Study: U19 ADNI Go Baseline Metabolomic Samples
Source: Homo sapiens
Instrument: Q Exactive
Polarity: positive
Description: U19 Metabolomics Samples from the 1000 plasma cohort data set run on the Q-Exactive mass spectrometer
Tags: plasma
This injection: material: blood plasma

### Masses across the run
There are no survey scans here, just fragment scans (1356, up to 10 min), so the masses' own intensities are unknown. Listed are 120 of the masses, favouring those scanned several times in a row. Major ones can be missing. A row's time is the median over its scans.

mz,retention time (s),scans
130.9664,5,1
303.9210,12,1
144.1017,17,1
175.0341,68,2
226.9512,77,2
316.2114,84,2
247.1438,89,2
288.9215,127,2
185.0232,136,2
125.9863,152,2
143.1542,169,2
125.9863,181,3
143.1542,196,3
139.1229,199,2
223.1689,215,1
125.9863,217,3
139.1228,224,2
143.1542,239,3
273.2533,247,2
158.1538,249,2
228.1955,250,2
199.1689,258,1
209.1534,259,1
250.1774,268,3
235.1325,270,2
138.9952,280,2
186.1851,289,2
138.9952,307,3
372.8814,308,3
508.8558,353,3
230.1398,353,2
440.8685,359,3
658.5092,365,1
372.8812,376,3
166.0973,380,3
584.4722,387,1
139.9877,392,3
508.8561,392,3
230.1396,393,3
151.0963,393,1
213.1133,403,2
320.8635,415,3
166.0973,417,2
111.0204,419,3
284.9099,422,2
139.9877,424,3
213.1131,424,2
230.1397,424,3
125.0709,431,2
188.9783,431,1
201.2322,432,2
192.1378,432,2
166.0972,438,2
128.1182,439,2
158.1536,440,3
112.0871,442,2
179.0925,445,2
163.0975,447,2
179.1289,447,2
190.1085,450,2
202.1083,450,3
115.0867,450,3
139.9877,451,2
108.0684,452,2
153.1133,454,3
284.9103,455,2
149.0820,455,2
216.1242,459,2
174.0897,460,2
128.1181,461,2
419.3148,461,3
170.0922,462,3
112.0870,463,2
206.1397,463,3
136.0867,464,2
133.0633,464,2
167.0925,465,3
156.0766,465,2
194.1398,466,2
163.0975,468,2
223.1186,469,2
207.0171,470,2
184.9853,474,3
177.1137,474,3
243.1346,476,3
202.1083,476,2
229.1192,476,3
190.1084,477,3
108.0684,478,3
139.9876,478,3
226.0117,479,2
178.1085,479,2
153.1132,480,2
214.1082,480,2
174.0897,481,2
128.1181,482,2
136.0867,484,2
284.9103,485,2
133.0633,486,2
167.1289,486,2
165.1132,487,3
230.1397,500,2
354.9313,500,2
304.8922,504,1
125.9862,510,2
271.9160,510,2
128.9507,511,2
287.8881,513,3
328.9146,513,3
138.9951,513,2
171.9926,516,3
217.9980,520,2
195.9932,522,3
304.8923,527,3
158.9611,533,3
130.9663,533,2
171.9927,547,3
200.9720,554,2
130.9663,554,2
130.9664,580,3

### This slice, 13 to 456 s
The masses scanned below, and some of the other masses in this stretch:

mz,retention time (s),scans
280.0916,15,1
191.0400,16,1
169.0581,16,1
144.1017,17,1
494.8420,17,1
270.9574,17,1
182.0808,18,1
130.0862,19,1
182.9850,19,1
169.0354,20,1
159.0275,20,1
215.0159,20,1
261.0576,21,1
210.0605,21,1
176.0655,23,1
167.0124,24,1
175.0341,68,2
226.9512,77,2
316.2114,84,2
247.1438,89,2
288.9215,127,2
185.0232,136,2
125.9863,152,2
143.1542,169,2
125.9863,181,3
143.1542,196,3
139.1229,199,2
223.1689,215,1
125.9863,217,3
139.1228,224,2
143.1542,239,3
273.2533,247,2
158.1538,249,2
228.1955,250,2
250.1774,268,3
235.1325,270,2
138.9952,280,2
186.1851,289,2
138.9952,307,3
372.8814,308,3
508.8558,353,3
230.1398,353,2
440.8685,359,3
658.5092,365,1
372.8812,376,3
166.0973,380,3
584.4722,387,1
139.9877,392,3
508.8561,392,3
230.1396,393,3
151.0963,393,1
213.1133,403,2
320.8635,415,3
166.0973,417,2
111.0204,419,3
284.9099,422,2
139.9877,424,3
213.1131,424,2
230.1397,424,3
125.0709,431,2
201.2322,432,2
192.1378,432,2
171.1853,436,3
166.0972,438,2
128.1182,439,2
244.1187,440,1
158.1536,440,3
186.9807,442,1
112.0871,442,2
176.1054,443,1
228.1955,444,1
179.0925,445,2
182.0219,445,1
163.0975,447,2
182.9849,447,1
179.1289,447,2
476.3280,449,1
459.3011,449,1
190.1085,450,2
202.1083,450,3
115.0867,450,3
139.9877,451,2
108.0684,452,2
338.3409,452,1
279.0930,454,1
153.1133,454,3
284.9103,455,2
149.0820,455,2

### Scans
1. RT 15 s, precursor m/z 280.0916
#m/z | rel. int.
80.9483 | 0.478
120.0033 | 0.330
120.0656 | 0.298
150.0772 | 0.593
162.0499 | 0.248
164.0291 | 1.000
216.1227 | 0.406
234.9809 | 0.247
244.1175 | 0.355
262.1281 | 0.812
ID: Ion formula probably C8H20NNaO6P+. The call may need more than this one scan.

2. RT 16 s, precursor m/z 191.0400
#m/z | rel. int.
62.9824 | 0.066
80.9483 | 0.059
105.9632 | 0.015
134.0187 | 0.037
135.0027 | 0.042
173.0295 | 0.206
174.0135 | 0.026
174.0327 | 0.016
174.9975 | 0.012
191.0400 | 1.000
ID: Precursor loses NH3 to 174.0135, H2O to 173.0295.

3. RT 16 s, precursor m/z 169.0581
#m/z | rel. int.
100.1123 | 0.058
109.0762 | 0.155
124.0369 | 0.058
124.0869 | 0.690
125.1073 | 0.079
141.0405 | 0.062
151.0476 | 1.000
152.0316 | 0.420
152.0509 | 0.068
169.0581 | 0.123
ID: [M+Na]+ of C5H10N2O3, probably Glutamine, NC(=O)CCC(N)C(=O)O. (p = 0.81). Likely class: Carboxylic acids and derivatives.
Structure candidates for C5H10N2O3 [M+Na]+, most likely first:
- 0.81 Glutamine, NC(=O)CCC(N)C(=O)O
- 0.19 something else
Peak assignments:
- 169.0581 precursor
- 152.0316 C5H7NNaO3+ (NH3 lost)
- 151.0476 C5H8N2NaO2+ (H2O lost)
- 124.0369 C4H7NNaO2+ (CH3NO lost)

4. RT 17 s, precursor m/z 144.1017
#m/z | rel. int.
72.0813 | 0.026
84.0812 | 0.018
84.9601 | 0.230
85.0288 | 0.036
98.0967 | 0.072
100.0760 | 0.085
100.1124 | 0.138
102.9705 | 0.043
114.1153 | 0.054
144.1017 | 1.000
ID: Ion formula probably C7H14NO2+. (p = 0.59).
Peak assignments:
- 144.1017 precursor
- 100.1124 C6H14N+ (CO2 lost)
- 100.0760 C5H10NO+ (C2H4O lost)
- 98.0967 C6H12N+ (CH2O2 lost)
- 85.0288 C4H5O2+ (C3H9N lost)
- 84.0812 C5H10N+ (C2H4O2 lost)
- 72.0813 C4H10N+ (C3H4O2 lost)

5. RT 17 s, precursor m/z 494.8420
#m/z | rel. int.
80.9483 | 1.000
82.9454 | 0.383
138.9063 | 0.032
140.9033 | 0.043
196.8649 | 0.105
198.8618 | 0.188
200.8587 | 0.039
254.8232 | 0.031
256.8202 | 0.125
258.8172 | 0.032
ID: Likely inorganic or metal-containing ion. (p = 0.80)

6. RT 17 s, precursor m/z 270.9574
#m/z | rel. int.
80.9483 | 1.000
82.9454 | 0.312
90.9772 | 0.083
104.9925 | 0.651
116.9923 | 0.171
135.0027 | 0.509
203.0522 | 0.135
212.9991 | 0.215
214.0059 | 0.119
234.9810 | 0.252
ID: Likely inorganic or metal-containing ion. This scan alone may not settle the call. (p = 0.78)

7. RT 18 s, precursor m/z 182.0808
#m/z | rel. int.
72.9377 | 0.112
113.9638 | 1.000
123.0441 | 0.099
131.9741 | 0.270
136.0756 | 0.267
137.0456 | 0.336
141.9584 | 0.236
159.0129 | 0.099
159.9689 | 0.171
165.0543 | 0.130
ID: Composition C9H12NO3+; not identified further. Some main peaks are unassigned, so the spectrum may be mixed.

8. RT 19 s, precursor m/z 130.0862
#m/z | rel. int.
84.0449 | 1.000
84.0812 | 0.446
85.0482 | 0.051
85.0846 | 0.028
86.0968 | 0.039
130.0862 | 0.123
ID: Tentatively Pipecolic acid, O=C(O)C1CCCCN1 (C6H11NO2, [M+H]+). (p = 0.69). Likely class: Carboxylic acids and derivatives.
Structure candidates for C6H11NO2 [M+H]+, most likely first:
- 0.69 Pipecolic acid, O=C(O)C1CCCCN1
- 0.31 something else
Peak assignments:
- 130.0862 precursor
- 84.0812 C5H10N+ (CH2O2 lost)
- 84.0449 C4H6NO+ (C2H6O lost)

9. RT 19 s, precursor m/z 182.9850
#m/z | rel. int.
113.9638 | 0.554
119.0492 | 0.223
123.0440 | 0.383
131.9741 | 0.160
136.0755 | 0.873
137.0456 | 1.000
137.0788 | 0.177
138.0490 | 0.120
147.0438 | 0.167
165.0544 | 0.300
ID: Probably not a sample metabolite as such: iron adduct ion, FeC5H7N2O2+. This scan alone may not settle the call. (p = 0.76)

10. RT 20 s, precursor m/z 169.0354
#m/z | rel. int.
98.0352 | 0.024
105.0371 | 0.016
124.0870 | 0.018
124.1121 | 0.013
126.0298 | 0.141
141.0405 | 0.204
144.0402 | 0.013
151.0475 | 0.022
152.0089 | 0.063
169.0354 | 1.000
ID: [M+H]+ of C5H4N4O3, probably Uric acid, O=c1[nH]c(=O)c2[nH]c(O)nc2[nH]1. (p = 0.86). Likely class: Imidazopyrimidines.
Structure candidates for C5H4N4O3 [M+H]+, most likely first:
- 0.86 Uric acid, O=c1[nH]c(=O)c2[nH]c(O)nc2[nH]1
- 0.04 2,4-dihydro-1H-pyrazolo[4,3-d]pyrimidine-3,5,7-trione, O=c1[nH]c(=O)c2[nH][nH]c(=O)c2[nH]1
- 0.10 something else
Peak assignments:
- 169.0354 precursor
- 141.0405 C4H5N4O2+ (CO lost)
- 126.0298 C4H4N3O2+ (HNCO lost)
- 98.0352 C3H4N3O+ (C2HNO2 lost)

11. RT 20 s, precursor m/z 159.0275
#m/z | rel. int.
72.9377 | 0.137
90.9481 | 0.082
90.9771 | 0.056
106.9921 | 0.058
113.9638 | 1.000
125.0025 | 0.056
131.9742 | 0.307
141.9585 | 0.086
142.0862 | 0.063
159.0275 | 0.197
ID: Likely inorganic or metal-containing ion. This scan alone may not settle the call. (p = 0.78)

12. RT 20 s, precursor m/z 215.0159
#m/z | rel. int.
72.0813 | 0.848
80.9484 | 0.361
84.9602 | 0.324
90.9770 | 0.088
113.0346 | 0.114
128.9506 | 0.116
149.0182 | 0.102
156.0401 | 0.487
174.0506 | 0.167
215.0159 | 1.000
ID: Ion formula probably C6H8NaO7+. This scan alone may not settle the call. Some main peaks are unassigned, so the spectrum may be mixed.

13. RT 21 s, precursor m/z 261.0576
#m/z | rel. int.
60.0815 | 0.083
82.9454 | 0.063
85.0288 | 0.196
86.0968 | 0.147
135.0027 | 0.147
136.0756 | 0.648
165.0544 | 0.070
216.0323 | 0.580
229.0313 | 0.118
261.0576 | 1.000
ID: Precursor loses CH4O to 229.0313. Small ions: 85.0288 C4H5O2+. Often a marker: 85.0288 (the acylcarnitine marker); isomers are possible.

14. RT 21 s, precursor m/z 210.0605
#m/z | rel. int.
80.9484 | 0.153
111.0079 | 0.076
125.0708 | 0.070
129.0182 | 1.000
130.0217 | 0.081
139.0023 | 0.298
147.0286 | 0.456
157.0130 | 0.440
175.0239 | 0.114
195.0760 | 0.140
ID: C6H8O7, seen as [M+NH4]+; assigned to Citric acid, O=C(O)CC(O)(CC(=O)O)C(=O)O. (p = 0.90).
Structure candidates for C6H8O7 [M+NH4]+, most likely first:
- 0.90 Citric acid, O=C(O)CC(O)(CC(=O)O)C(=O)O
- 0.10 something else
Peak assignments:
- 175.0239 C6H7O6+ (H2O + NH3 lost)
- 157.0130 C6H5O5+ (2 H2O + NH3 lost)
- 147.0286 C5H7O5+ (CH5NO2 lost)
- 129.0182 C5H5O4+
- 111.0079 C5H3O3+

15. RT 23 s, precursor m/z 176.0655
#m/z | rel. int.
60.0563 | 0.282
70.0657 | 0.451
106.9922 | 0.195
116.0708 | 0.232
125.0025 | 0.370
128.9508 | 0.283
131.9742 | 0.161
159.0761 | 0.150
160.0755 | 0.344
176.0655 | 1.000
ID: No confident match or formula.

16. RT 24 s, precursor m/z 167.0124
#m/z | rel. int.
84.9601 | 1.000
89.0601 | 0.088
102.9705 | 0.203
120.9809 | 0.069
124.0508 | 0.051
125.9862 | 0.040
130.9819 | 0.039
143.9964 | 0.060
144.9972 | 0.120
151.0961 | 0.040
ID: Likely inorganic or metal-containing ion. (p = 0.80)

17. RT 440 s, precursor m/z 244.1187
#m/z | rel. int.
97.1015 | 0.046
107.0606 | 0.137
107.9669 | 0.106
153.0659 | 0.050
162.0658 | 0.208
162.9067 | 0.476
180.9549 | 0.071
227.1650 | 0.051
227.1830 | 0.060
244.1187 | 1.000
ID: Small ions: 162.0658 C8H8N3O+, 107.0606 C6H7N2+, 97.1015 C7H13+.

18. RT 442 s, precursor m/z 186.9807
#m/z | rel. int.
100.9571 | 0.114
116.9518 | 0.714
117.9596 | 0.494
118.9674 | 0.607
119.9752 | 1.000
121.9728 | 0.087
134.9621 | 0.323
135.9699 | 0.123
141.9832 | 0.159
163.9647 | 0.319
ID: Likely inorganic or metal-containing ion. (p = 0.80)

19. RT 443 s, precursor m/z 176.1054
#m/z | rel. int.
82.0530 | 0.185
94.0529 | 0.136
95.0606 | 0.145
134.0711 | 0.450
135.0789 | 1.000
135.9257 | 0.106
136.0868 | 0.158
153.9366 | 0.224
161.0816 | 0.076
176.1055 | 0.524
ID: Small ions: 136.0868 C7H10N3+, 134.0711 C7H8N3+.

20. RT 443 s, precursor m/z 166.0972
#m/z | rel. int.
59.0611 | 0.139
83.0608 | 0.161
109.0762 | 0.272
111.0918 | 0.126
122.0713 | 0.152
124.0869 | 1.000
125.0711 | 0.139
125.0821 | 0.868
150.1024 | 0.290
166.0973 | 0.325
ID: C8H12N3O+; most likely C8H11N3O as [M+H]+. No structure assigned. This scan alone may not settle the call. (p = 0.84).
Structure candidates for C8H11N3O [M+H]+, most likely first:
- 0.08 N-(2,5-dimethylpyrimidin-4-yl)acetamide, CC(=O)Nc1nc(C)ncc1C (in silico)
- 0.04 CC(=O)Nc1cnc(C)nc1C (in silico)
- 0.03 CC(=O)Nc1nc(C)cnc1C (in silico)
- 0.85 something else
Peak assignments:
- 166.0973 precursor
- 125.0711 C6H9N2O+ (C2H3N lost)
- 124.0869 C6H10N3+ (C2H2O lost)
- 122.0713 C6H8N3+ (C2H4O lost)
- 111.0918 C6H11N2+ (C2HNO lost)
- 109.0762 C6H9N2+ (C2H3NO lost)
- 83.0608 C4H7N2+ (C4H5NO lost)
- 59.0611 C2H7N2+

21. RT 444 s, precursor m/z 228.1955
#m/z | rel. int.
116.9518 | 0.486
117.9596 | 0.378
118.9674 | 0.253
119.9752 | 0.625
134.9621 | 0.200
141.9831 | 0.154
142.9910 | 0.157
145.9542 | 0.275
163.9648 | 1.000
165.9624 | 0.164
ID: Ion formula probably C13H26NO2+. Some main peaks are unassigned, so the spectrum may be mixed.

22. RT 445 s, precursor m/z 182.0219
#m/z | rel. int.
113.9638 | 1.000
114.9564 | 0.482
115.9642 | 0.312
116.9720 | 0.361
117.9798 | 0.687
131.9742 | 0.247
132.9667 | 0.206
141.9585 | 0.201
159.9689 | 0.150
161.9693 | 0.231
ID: Likely inorganic or metal-containing ion. (p = 0.80)

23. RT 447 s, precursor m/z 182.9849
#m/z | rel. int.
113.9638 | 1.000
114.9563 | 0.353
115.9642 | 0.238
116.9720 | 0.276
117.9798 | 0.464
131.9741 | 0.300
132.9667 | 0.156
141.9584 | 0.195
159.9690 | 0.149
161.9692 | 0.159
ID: Likely inorganic or metal-containing ion. (p = 0.80)

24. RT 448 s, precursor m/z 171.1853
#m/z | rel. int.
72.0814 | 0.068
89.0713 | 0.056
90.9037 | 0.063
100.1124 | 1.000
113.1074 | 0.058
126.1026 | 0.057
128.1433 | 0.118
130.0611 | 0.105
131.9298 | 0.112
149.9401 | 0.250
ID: C10H23N2+; most likely C10H22N2 as [M+H]+. No structure assigned. (p = 0.90).
Peak assignments:
- 128.1433 C8H18N+ (C2H5N lost)
- 113.1074 C6H13N2+ (C4H10 lost)
- 100.1124 C6H14N+ (C4H9N lost)
- 72.0814 C4H10N+ (C6H13N lost)

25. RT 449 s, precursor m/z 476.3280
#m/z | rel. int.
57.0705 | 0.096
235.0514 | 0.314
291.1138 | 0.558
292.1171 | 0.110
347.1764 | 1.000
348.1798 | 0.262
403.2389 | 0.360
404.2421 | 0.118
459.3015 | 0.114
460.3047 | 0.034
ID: Tentatively bis(2,4-ditert-butylphenyl) hydrogen phosphite, CC(C)(C)c1ccc(OP(O)Oc2ccc(C(C)(C)C)cc2C(C)(C)C)c(C(C)(C)C)c1 (C28H43O3P, [M+NH4]+). (p = 0.59). Likely class: Benzene and substituted derivatives.
Structure candidates for C28H43O3P [M+NH4]+, most likely first:
- 0.59 bis(2,4-ditert-butylphenyl) hydrogen phosphite, CC(C)(C)c1ccc(OP(O)Oc2ccc(C(C)(C)C)cc2C(C)(C)C)c(C(C)(C)C)c1
- 0.41 something else
Peak assignments:
- 459.3015 C28H44O3P+ (NH3 lost)
- 403.2389 C24H36O3P+ (C4H11N lost)
- 347.1764 C20H28O3P+
- 291.1138 C16H20O3P+
- 235.0514 C12H12O3P+
- 57.0705 C4H9+

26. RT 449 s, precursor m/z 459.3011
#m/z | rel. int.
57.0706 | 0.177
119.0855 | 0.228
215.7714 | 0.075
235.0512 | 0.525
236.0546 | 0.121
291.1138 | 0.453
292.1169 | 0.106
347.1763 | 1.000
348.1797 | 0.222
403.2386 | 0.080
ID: Appears at about the same time as scan 25, and the two masses fit one molecule, C28H43O3P, as [M+NH4]+ there and [M+H]+ here. So this ion is probably C28H44O3P+.
Structure candidates for C28H43O3P [M+H]+, most likely first:
- 0.49 bis(2,4-ditert-butylphenyl) hydrogen phosphite, CC(C)(C)c1ccc(OP(O)Oc2ccc(C(C)(C)C)cc2C(C)(C)C)c(C(C)(C)C)c1
- 0.03 bis(3,5-ditert-butylphenyl) hydrogen phosphite, CC(C)(C)c1cc(OP(O)Oc2cc(C(C)(C)C)cc(C(C)(C)C)c2)cc(C(C)(C)C)c1
- 0.03 bis(3,4-ditert-butylphenyl) hydrogen phosphite, CC(C)(C)c1ccc(OP(O)Oc2ccc(C(C)(C)C)c(C(C)(C)C)c2)cc1C(C)(C)C
- 0.45 something else
Peak assignments:
- 347.1763 C20H28O3P+
- 291.1138 C16H20O3P+
- 235.0512 C12H12O3P+
- 119.0855 C9H11+
- 57.0706 C4H9+

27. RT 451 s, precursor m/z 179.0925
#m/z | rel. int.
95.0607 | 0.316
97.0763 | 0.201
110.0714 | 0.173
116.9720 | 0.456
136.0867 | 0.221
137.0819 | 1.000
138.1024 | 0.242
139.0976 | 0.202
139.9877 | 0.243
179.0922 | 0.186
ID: C8H11N4O+; most likely C8H10N4O as [M+H]+. No structure assigned. This scan alone may not settle the call. (p = 0.79).
Peak assignments:
- 179.0922 precursor
- 137.0819 C6H9N4+ (C2H2O lost)
- 136.0867 C7H10N3+ (HNCO lost)
- 110.0714 C5H8N3+ (C3H3NO lost)
- 97.0763 C5H9N2+ (C3H2N2O lost)
- 95.0607 C5H7N2+ (C3H4N2O lost)

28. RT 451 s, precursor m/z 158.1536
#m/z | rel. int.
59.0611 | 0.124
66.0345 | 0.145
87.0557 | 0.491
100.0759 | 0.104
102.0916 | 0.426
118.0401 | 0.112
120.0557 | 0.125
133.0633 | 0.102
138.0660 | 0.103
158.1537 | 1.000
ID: C9H20NO+; most likely C9H19NO as [M+H]+. No structure assigned.

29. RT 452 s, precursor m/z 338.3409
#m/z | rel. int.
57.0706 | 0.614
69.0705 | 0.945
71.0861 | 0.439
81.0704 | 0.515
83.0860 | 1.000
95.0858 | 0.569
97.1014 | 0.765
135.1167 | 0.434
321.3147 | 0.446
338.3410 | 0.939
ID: A weak lead: FA 22:1 amide, C22H43NO, [M+H]+. (p = 0.58).
Peak assignments:
- 338.3410 precursor
- 321.3147 C22H41O+ (NH3 lost)
- 135.1167 C10H15+
- 97.1014 C7H13+
- 95.0858 C7H11+
- 83.0860 C6H11+
- 81.0704 C6H9+
- 71.0861 C5H11+
- 69.0705 C5H9+
- 57.0706 C4H9+

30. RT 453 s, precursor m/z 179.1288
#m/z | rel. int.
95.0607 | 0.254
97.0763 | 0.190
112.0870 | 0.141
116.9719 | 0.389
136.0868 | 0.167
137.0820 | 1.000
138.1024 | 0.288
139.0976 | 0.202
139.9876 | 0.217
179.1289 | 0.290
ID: C9H15N4+; most likely C9H14N4 as [M+H]+. No structure assigned. (p = 0.71).
Peak assignments:
- 179.1289 precursor
- 139.0976 C6H11N4+ (C3H4 lost)
- 138.1024 C7H12N3+ (C2H3N lost)
- 137.0820 C6H9N4+ (C3H6 lost)
- 136.0868 C7H10N3+ (C2H5N lost)
- 112.0870 C5H10N3+ (C4H5N lost)
- 97.0763 C5H9N2+ (C4H6N2 lost)
- 95.0607 C5H7N2+ (C4H8N2 lost)

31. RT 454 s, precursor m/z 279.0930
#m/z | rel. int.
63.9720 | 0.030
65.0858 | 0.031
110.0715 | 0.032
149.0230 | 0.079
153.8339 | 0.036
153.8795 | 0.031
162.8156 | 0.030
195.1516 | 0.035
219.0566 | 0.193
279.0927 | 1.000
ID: Composition C18H16OP+; not identified further. This scan alone may not settle the call.

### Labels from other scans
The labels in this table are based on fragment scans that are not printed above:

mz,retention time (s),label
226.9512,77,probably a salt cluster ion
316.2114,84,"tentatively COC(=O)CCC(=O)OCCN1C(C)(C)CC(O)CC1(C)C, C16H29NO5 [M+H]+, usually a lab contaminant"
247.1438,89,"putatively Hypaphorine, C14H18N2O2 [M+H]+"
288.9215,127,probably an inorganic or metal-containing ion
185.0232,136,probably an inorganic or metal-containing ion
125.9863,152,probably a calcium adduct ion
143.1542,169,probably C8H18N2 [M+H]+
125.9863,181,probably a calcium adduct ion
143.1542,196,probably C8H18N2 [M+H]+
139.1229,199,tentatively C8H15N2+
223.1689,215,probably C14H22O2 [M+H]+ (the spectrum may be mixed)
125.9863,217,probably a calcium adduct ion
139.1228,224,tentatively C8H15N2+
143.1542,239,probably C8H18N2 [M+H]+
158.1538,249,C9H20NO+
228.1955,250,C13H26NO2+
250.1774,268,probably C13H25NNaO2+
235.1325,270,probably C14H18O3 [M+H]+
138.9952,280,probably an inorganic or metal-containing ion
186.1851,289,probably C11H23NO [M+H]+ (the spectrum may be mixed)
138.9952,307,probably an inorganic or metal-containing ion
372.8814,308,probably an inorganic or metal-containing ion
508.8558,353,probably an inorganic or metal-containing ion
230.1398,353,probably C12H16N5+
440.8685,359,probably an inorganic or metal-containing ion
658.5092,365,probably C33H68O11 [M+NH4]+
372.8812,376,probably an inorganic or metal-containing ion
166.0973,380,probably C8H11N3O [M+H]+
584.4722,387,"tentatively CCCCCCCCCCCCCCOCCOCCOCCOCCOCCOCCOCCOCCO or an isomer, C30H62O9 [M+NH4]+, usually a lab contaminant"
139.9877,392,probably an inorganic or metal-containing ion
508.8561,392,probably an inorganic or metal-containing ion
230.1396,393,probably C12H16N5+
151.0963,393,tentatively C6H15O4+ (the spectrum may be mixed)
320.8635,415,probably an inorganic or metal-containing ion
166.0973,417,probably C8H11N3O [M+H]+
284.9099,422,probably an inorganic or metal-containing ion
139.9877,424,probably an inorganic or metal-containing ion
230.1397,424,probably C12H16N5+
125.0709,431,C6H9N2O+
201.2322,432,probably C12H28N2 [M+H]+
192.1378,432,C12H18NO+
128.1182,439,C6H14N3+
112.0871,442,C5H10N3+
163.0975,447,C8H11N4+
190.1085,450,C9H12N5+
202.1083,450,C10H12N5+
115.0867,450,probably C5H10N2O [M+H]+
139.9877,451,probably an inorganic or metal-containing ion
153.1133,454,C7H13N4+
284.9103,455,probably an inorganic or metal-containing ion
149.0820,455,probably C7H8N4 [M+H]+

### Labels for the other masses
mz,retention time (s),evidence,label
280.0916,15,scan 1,tentatively C8H20NNaO6P+
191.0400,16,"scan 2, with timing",probably [M+2Na-H]+ of the molecule that gives 169.0581 (likely Glutamine)
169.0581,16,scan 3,"likely Glutamine, C5H10N2O3 [M+Na]+"
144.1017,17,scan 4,tentatively C7H14NO2+
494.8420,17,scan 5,probably an inorganic or metal-containing ion
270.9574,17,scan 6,probably an inorganic or metal-containing ion
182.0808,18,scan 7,probably C9H12NO3+ (the spectrum may be mixed)
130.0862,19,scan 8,"tentatively Pipecolic acid, C6H11NO2 [M+H]+"
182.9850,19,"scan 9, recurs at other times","probably an iron adduct ion (perhaps background, or a peak's tail)"
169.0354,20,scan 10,"likely Uric acid, C5H4N4O3 [M+H]+"
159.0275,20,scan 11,probably an inorganic or metal-containing ion
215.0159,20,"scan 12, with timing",probably [M+Na]+ of the molecule that gives 210.0605 (Citric acid)
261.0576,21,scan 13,not assigned
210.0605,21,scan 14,"Citric acid, C6H8O7 [M+NH4]+"
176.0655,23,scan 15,not assigned
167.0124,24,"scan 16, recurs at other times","probably an inorganic or metal-containing ion (perhaps background, or a peak's tail)"
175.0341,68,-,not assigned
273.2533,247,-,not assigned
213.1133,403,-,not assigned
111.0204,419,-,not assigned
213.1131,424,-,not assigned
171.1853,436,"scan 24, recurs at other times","probably C10H22N2 [M+H]+ (perhaps background, or a peak's tail)"
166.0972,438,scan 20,probably C8H11N3O [M+H]+
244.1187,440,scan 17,not assigned
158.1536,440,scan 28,probably C9H19NO [M+H]+
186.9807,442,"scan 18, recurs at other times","probably an inorganic or metal-containing ion (perhaps background, or a peak's tail)"
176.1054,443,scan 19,not assigned
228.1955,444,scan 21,tentatively C13H26NO2+ (the spectrum may be mixed)
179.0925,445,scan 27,probably C8H10N4O [M+H]+
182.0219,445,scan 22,probably an inorganic or metal-containing ion
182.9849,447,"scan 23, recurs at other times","probably an inorganic or metal-containing ion (perhaps background, or a peak's tail)"
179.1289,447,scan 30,probably C9H14N4 [M+H]+
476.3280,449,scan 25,"tentatively bis(2,4-ditert-butylphenyl) hydrogen phosphite, C28H43O3P [M+NH4]+, usually a lab contaminant"
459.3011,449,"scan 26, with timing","probably [M+H]+ of the molecule that gives 476.3280 (C28H43O3P), usually a lab contaminant"
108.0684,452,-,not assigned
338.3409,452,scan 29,"tentatively FA 22:1 amide, C22H43NO [M+H]+, usually a lab contaminant"
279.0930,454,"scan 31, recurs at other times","probably C18H16OP+ (perhaps background, or a peak's tail)"

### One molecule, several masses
- At 16 s, 2 masses probably come from one molecule, likely Glutamine (C5H10N2O3): 169.0581 [M+Na]+ and 191.0400 [M+2Na-H]+.
- At 21 s, 2 masses probably come from one molecule, Citric acid (C6H8O7): 210.0605 [M+NH4]+ and 215.0159 [M+Na]+.
- At 449 s, 2 masses probably come from one molecule, tentatively bis(2,4-ditert-butylphenyl) hydrogen phosphite (C28H43O3P), usually a lab contaminant: 476.3280 [M+NH4]+ and 459.3011 [M+H]+.